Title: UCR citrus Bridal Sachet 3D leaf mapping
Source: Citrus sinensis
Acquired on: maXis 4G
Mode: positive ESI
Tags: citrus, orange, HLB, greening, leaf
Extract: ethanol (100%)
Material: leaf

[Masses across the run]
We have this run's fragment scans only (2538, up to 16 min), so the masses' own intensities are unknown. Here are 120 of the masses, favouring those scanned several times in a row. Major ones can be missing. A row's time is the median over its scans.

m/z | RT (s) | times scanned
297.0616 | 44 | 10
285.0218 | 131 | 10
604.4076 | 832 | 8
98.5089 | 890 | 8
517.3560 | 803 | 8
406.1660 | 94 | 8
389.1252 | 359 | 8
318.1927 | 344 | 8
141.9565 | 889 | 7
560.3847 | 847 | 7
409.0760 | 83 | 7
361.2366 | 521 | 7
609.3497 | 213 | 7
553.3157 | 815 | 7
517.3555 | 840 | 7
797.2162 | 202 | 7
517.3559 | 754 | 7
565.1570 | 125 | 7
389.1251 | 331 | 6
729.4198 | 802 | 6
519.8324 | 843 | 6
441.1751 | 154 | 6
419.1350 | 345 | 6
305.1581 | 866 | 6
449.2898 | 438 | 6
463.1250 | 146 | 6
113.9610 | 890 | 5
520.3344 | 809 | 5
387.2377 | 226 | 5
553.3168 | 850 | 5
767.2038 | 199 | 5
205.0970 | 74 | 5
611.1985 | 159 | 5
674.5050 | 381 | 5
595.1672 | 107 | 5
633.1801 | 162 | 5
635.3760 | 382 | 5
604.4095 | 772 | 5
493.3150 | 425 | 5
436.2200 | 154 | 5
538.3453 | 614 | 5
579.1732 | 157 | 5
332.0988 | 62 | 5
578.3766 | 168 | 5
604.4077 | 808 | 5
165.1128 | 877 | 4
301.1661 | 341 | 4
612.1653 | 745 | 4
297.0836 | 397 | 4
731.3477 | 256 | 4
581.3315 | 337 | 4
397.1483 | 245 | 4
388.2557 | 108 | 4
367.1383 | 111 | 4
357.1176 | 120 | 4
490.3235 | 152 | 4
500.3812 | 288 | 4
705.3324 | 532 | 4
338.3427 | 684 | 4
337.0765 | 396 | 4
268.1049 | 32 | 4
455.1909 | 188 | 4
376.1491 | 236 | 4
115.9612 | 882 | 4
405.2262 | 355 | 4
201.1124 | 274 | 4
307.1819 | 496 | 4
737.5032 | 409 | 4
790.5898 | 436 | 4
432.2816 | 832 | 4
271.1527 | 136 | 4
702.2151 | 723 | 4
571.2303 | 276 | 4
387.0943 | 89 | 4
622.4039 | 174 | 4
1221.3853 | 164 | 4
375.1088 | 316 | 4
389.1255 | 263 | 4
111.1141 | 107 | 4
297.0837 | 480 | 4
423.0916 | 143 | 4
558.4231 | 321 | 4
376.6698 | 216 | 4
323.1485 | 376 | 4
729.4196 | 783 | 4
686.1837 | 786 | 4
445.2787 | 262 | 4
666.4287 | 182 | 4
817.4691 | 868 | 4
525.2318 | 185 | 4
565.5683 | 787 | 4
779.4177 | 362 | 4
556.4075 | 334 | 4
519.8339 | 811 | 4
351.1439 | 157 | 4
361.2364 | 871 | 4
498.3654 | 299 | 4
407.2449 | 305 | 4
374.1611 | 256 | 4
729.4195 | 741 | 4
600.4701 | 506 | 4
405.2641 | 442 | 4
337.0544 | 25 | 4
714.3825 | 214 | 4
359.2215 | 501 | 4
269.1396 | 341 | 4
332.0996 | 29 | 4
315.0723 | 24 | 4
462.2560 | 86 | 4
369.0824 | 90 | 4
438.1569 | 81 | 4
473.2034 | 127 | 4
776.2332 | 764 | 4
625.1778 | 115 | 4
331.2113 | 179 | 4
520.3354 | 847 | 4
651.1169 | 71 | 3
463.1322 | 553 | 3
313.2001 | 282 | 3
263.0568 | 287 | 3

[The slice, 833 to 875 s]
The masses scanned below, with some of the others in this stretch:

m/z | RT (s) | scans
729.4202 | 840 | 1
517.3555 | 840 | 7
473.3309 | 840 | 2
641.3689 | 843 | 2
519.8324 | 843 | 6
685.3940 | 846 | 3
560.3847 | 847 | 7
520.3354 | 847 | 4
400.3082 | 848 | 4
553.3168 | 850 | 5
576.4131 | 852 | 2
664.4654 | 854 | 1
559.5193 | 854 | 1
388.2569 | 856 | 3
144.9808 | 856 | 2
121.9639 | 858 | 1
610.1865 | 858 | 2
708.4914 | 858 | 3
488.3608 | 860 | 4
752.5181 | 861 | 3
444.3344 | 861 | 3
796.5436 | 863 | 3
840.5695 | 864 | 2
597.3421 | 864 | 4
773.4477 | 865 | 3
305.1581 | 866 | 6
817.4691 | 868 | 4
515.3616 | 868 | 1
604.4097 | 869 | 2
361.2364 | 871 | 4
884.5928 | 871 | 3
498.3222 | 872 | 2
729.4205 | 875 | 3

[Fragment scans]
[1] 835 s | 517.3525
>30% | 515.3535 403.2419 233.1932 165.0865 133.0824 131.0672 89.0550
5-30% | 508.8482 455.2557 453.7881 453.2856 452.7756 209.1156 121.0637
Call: Ion formula probably C28H51O8+. What was isolated is the M+2 isotope of that ion.

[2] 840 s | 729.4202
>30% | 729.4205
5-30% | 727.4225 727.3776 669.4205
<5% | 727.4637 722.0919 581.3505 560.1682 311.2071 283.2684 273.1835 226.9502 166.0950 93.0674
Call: The ion is C36H66KO12+. This ion alone may not settle the call.

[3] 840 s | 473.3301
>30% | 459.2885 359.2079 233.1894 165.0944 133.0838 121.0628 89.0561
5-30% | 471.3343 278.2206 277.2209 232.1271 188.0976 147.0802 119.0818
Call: Ion formula probably C29H45O5+. A better scan would help confirm this. Some main peaks are unassigned, so the spectrum may be mixed.

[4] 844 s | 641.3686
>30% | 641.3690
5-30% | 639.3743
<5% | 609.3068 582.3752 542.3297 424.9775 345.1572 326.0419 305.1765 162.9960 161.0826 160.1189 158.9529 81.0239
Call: The ion is C32H58KO10+. This ion alone may not settle the call.

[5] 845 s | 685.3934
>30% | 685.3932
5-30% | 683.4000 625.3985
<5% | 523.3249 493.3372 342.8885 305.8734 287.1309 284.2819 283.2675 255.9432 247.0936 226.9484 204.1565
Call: The ion is C34H62KO11+. This ion alone may not settle the call.

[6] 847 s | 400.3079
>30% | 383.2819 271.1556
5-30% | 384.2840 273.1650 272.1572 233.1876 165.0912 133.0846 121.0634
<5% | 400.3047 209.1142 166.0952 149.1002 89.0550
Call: The ion is C22H42NO5+. A better scan would help confirm this. (p = 0.95).
Peak formulas, by exact mass:
400.3047 precursor
271.1556 C14H23O5+
165.0912 C10H13O2+
121.0634 C8H9O+

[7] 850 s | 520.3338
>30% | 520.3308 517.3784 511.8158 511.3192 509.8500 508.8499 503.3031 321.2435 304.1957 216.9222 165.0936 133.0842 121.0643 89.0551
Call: Ion formula probably C22H50NO12+. A better scan would help confirm this. Some main peaks are unassigned, so the spectrum may be mixed.

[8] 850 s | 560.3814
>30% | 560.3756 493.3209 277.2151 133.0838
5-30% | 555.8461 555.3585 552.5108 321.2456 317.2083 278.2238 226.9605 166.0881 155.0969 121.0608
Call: Ion formula probably C29H54NO9+. The call may need more than this one scan. Some main peaks are unassigned, so the spectrum may be mixed.

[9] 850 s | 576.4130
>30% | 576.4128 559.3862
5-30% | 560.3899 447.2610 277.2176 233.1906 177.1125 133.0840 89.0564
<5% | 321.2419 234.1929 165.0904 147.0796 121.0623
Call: [M+NH4]+ of C30H54O9, probably Anapoe-X-114, CC(C)(C)CC(C)(C)c1ccc(OCCOCCOCCOCCOCCOCCOCCOCCO)cc1. (p = 0.75). Class: Benzene and substituted derivatives.
Chance of each structure for C30H54O9 [M+NH4]+:
Anapoe-X-114, CC(C)(C)CC(C)(C)c1ccc(OCCOCCOCCOCCOCCOCCOCCOCCO)cc1: 75%
CCCCCCCCc1ccc(OCCOCCOCCOCCOCCOCCOCCOCCO)cc1: 4%
something else: 21%
Peak formulas, by exact mass:
576.4128 precursor
559.3862 C30H55O9+
447.2610 C22H39O9+
277.2176 C18H29O2+
233.1906 C16H25O+
177.1125 C8H17O4+
165.0904 C10H13O2+
147.0796 C10H11O+
133.0840 C6H13O3+

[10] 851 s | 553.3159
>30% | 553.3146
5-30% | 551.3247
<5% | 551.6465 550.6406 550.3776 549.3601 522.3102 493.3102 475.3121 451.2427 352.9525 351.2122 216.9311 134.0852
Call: The ion is C28H50KO8+. This ion alone may not settle the call.

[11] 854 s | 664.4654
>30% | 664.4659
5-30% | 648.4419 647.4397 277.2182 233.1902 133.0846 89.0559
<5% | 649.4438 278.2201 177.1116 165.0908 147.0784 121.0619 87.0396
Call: Tentatively Oxtoxynol-10, CC(C)(C)CC(C)(C)c1ccc(OCCOCCOCCOCCOCCOCCOCCOCCOCCOCCO)cc1 (C34H62O11, [M+NH4]+). (p = 0.59). Class: Benzene and substituted derivatives.
Chance of each structure for C34H62O11 [M+NH4]+:
Oxtoxynol-10, CC(C)(C)CC(C)(C)c1ccc(OCCOCCOCCOCCOCCOCCOCCOCCOCCOCCO)cc1: 59%
CCCCCCCCc1ccc(OCCOCCOCCOCCOCCOCCOCCOCCOCCOCCO)cc1: 10%
CCCCCC(C)(C)c1ccc(OCCOCCOCCOCCOCCOCCOCCOCCOCCOCCO)cc1: 4%
something else: 27%
Peak formulas, by exact mass:
664.4659 precursor
647.4397 C34H63O11+
233.1902 C16H25O+
177.1116 C8H17O4+
165.0908 C10H13O2+
147.0784 C10H11O+
133.0846 C6H13O3+

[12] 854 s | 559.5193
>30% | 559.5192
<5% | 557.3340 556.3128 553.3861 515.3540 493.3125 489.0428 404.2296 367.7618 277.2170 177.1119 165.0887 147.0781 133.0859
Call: Ion formula probably C34H68N2NaO2+. This ion alone may not settle the call.

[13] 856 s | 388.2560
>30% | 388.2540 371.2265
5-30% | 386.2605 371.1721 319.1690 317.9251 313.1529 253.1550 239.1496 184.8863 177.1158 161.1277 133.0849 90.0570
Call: [M+Na]+ of C20H35N3O3, probably CCOC(=O)N1CCCC(N2CCC(C(=O)NC3(C)CCC3)CC2)CC1. (p = 0.79).
Chance of each structure for C20H35N3O3 [M+Na]+:
CCOC(=O)N1CCCC(N2CCC(C(=O)NC3(C)CCC3)CC2)CC1: 79%
something else: 21%
Peak formulas, by exact mass:
388.2540 precursor
371.2265 C20H32N2NaO3+
239.1496 C14H20N2Na+
161.1277 C7H17N2O2+

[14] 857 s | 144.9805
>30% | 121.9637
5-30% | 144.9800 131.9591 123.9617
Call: Likely inorganic or metal-containing ion. A better scan would help confirm this. (p = 0.77)

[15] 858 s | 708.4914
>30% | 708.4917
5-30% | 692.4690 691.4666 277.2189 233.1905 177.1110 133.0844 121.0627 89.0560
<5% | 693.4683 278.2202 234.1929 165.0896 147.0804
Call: Tentatively Octoxynol-11, CC(C)(C)CC(C)(C)c1ccc(OCCOCCOCCOCCOCCOCCOCCOCCOCCOCCOCCO)cc1 (C36H66O12, [M+NH4]+). (p = 0.51).
Chance of each structure for C36H66O12 [M+NH4]+:
Octoxynol-11, CC(C)(C)CC(C)(C)c1ccc(OCCOCCOCCOCCOCCOCCOCCOCCOCCOCCOCCO)cc1: 51%
CCCCCCCCc1ccc(OCCOCCOCCOCCOCCOCCOCCOCCOCCOCCOCCO)cc1: 11%
something else: 38%
Peak formulas, by exact mass:
708.4917 precursor
691.4666 C36H67O12+
233.1905 C16H25O+
177.1110 C8H17O4+
165.0896 C10H13O2+
147.0804 C10H11O+
133.0844 C6H13O3+

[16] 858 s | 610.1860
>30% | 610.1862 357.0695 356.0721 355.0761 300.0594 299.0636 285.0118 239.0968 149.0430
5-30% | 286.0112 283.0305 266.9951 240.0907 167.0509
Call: Likely siloxane background ion. A better scan would help confirm this. (p = 0.93)

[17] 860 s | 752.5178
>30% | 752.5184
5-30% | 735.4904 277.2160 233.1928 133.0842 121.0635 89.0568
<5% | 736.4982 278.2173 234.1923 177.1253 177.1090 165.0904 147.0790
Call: The ion is C38H74NO13+. (p = 0.99).
Peak formulas, by exact mass:
735.4904 C38H71O13+
277.2160 C18H29O2+
177.1253 C12H17O+
165.0904 C10H13O2+
147.0790 C10H11O+
133.0842 C6H13O3+
121.0635 C8H9O+

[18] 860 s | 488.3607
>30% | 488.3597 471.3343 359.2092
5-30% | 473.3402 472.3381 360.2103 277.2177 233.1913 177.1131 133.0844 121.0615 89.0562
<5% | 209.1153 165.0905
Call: [M+NH4]+ of C26H46O7, probably CC(C)(C)CC(C)(C)c1ccc(OCCOCCOCCOCCOCCOCCO)cc1. (p = 0.77).
Chance of each structure for C26H46O7 [M+NH4]+:
CC(C)(C)CC(C)(C)c1ccc(OCCOCCOCCOCCOCCOCCO)cc1: 77%
something else: 23%
Peak formulas, by exact mass:
488.3597 precursor
471.3343 C26H47O7+
233.1913 C16H25O+
165.0905 C10H13O2+

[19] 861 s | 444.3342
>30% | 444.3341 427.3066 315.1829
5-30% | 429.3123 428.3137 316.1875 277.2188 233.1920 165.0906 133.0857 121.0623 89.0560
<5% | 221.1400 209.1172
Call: [M+NH4]+ of C24H42O6, probably CC(C)(C)CC(C)(C)c1ccc(OCCOCCOCCOCCOCCO)cc1. (p = 0.75). Class: Benzene and substituted derivatives.
Chance of each structure for C24H42O6 [M+NH4]+:
CC(C)(C)CC(C)(C)c1ccc(OCCOCCOCCOCCOCCO)cc1: 75%
CCCCCC(C)(C)c1ccc(OCCOCCOCCOCCOCCO)cc1: 5%
something else: 20%
Peak formulas, by exact mass:
444.3341 precursor
427.3066 C24H43O6+
209.1172 C12H17O3+
165.0906 C10H13O2+

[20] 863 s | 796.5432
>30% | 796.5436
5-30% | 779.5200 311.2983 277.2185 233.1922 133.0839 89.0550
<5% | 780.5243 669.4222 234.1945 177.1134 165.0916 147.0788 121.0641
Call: Ion formula probably C40H78NO14+.

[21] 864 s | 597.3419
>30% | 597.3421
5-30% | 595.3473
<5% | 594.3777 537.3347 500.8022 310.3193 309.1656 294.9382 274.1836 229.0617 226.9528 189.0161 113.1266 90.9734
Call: The ion is C30H54KO9+. This ion alone may not settle the call.

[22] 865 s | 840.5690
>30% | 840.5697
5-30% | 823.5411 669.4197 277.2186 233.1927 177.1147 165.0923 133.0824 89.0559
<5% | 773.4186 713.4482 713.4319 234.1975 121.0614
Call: The ion is C42H82NO15+. A better scan would help confirm this.

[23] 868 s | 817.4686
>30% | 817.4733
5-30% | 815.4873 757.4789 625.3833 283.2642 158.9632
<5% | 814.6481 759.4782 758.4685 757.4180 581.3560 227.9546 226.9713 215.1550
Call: The ion is C40H74KO14+. This ion alone may not settle the call.

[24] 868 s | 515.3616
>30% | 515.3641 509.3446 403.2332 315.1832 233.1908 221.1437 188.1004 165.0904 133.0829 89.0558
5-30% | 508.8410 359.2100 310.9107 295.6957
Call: Ion formula probably C28H51O8+. A better scan would help confirm this. Some main peaks are unassigned, so the spectrum may be mixed.

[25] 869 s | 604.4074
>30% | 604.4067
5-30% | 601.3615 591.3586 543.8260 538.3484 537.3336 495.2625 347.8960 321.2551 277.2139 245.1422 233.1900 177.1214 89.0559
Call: Ion formula probably C28H62NO10S+. The call may need more than this one scan.

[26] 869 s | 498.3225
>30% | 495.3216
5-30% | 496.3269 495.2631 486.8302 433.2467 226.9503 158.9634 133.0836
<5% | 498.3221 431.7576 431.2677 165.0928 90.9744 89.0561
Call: Ion formula probably C23H49NO8P+. The call may need more than this one scan. Some main peaks are unassigned, so the spectrum may be mixed.

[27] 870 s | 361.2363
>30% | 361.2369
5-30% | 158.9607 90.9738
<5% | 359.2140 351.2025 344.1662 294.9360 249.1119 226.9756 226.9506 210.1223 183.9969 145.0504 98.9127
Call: Ion formula probably C20H34NaO4+. A better scan would help confirm this.

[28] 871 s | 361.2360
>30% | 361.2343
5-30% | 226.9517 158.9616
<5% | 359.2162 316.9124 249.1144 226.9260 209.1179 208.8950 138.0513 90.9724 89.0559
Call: Ion formula probably C20H34NaO4+. A better scan would help confirm this.

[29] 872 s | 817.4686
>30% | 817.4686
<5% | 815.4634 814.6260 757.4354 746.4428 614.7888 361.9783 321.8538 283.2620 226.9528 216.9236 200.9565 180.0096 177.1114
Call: Ion formula probably C40H74KO14+. This ion alone may not settle the call.

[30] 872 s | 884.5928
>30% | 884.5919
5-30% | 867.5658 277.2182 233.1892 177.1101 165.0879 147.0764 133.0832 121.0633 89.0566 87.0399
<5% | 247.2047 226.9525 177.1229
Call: Ion formula probably C44H86NO16+.

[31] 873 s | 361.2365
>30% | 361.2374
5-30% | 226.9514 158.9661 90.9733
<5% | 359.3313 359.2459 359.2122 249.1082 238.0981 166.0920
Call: Ion formula probably C20H34NaO4+. A better scan would help confirm this.

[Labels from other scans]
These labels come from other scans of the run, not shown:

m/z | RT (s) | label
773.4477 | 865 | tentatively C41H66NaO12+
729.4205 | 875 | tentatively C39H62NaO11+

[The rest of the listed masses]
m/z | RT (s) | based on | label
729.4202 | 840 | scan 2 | probably C36H66KO12+
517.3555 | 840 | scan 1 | perhaps an isotope peak of C28H51O8+
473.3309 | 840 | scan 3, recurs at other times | tentatively C29H45O5+ (the spectrum may be mixed) (perhaps background, or a peak's tail)
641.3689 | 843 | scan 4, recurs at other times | probably C32H58KO10+ (perhaps background, or a peak's tail)
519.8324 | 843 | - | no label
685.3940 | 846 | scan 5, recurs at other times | probably C34H62KO11+ (perhaps background, or a peak's tail)
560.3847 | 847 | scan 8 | tentatively C29H54NO9+ (the spectrum may be mixed)
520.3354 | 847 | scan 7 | tentatively C22H50NO12+ (the spectrum may be mixed)
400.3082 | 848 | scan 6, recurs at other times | probably C22H42NO5+ (perhaps background, or a peak's tail)
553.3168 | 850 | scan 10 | probably C28H50KO8+
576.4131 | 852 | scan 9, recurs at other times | likely Anapoe-X-114, C30H54O9 [M+NH4]+, usually a lab contaminant (perhaps background, or a peak's tail)
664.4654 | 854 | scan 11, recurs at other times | tentatively Oxtoxynol-10, C34H62O11 [M+NH4]+, usually a lab contaminant (perhaps background, or a peak's tail)
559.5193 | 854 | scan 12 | tentatively C34H68N2NaO2+
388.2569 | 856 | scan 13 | likely CCOC(=O)N1CCCC(N2CCC(C(=O)NC3(C)CCC3)CC2)CC1, C20H35N3O3 [M+Na]+
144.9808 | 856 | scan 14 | probably an inorganic or metal-containing ion
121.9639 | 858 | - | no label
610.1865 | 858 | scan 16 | probably a siloxane background ion
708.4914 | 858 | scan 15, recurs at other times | tentatively Octoxynol-11, C36H66O12 [M+NH4]+, usually a lab contaminant (perhaps background, or a peak's tail)
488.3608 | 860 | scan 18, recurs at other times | likely CC(C)(C)CC(C)(C)c1ccc(OCCOCCOCCOCCOCCOCCO)cc1, C26H46O7 [M+NH4]+, usually a lab contaminant (perhaps background, or a peak's tail)
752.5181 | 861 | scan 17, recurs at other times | C38H74NO13+ (perhaps background, or a peak's tail)
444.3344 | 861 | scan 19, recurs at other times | likely CC(C)(C)CC(C)(C)c1ccc(OCCOCCOCCOCCOCCO)cc1, C24H42O6 [M+NH4]+, usually a lab contaminant (perhaps background, or a peak's tail)
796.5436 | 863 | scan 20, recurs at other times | tentatively C40H78NO14+ (perhaps background, or a peak's tail)
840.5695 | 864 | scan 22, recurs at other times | probably C42H82NO15+ (perhaps background, or a peak's tail)
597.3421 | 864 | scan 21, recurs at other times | probably C30H54KO9+ (perhaps background, or a peak's tail)
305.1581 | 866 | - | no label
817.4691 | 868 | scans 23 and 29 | probably C40H74KO14+
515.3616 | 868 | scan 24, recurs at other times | tentatively C28H51O8+ (the spectrum may be mixed) (perhaps background, or a peak's tail)
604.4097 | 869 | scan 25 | tentatively C28H62NO10S+
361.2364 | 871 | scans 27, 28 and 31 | tentatively C20H34NaO4+
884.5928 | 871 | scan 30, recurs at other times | tentatively C44H86NO16+ (perhaps background, or a peak's tail)
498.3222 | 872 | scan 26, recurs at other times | tentatively C23H49NO8P+ (the spectrum may be mixed) (perhaps background, or a peak's tail)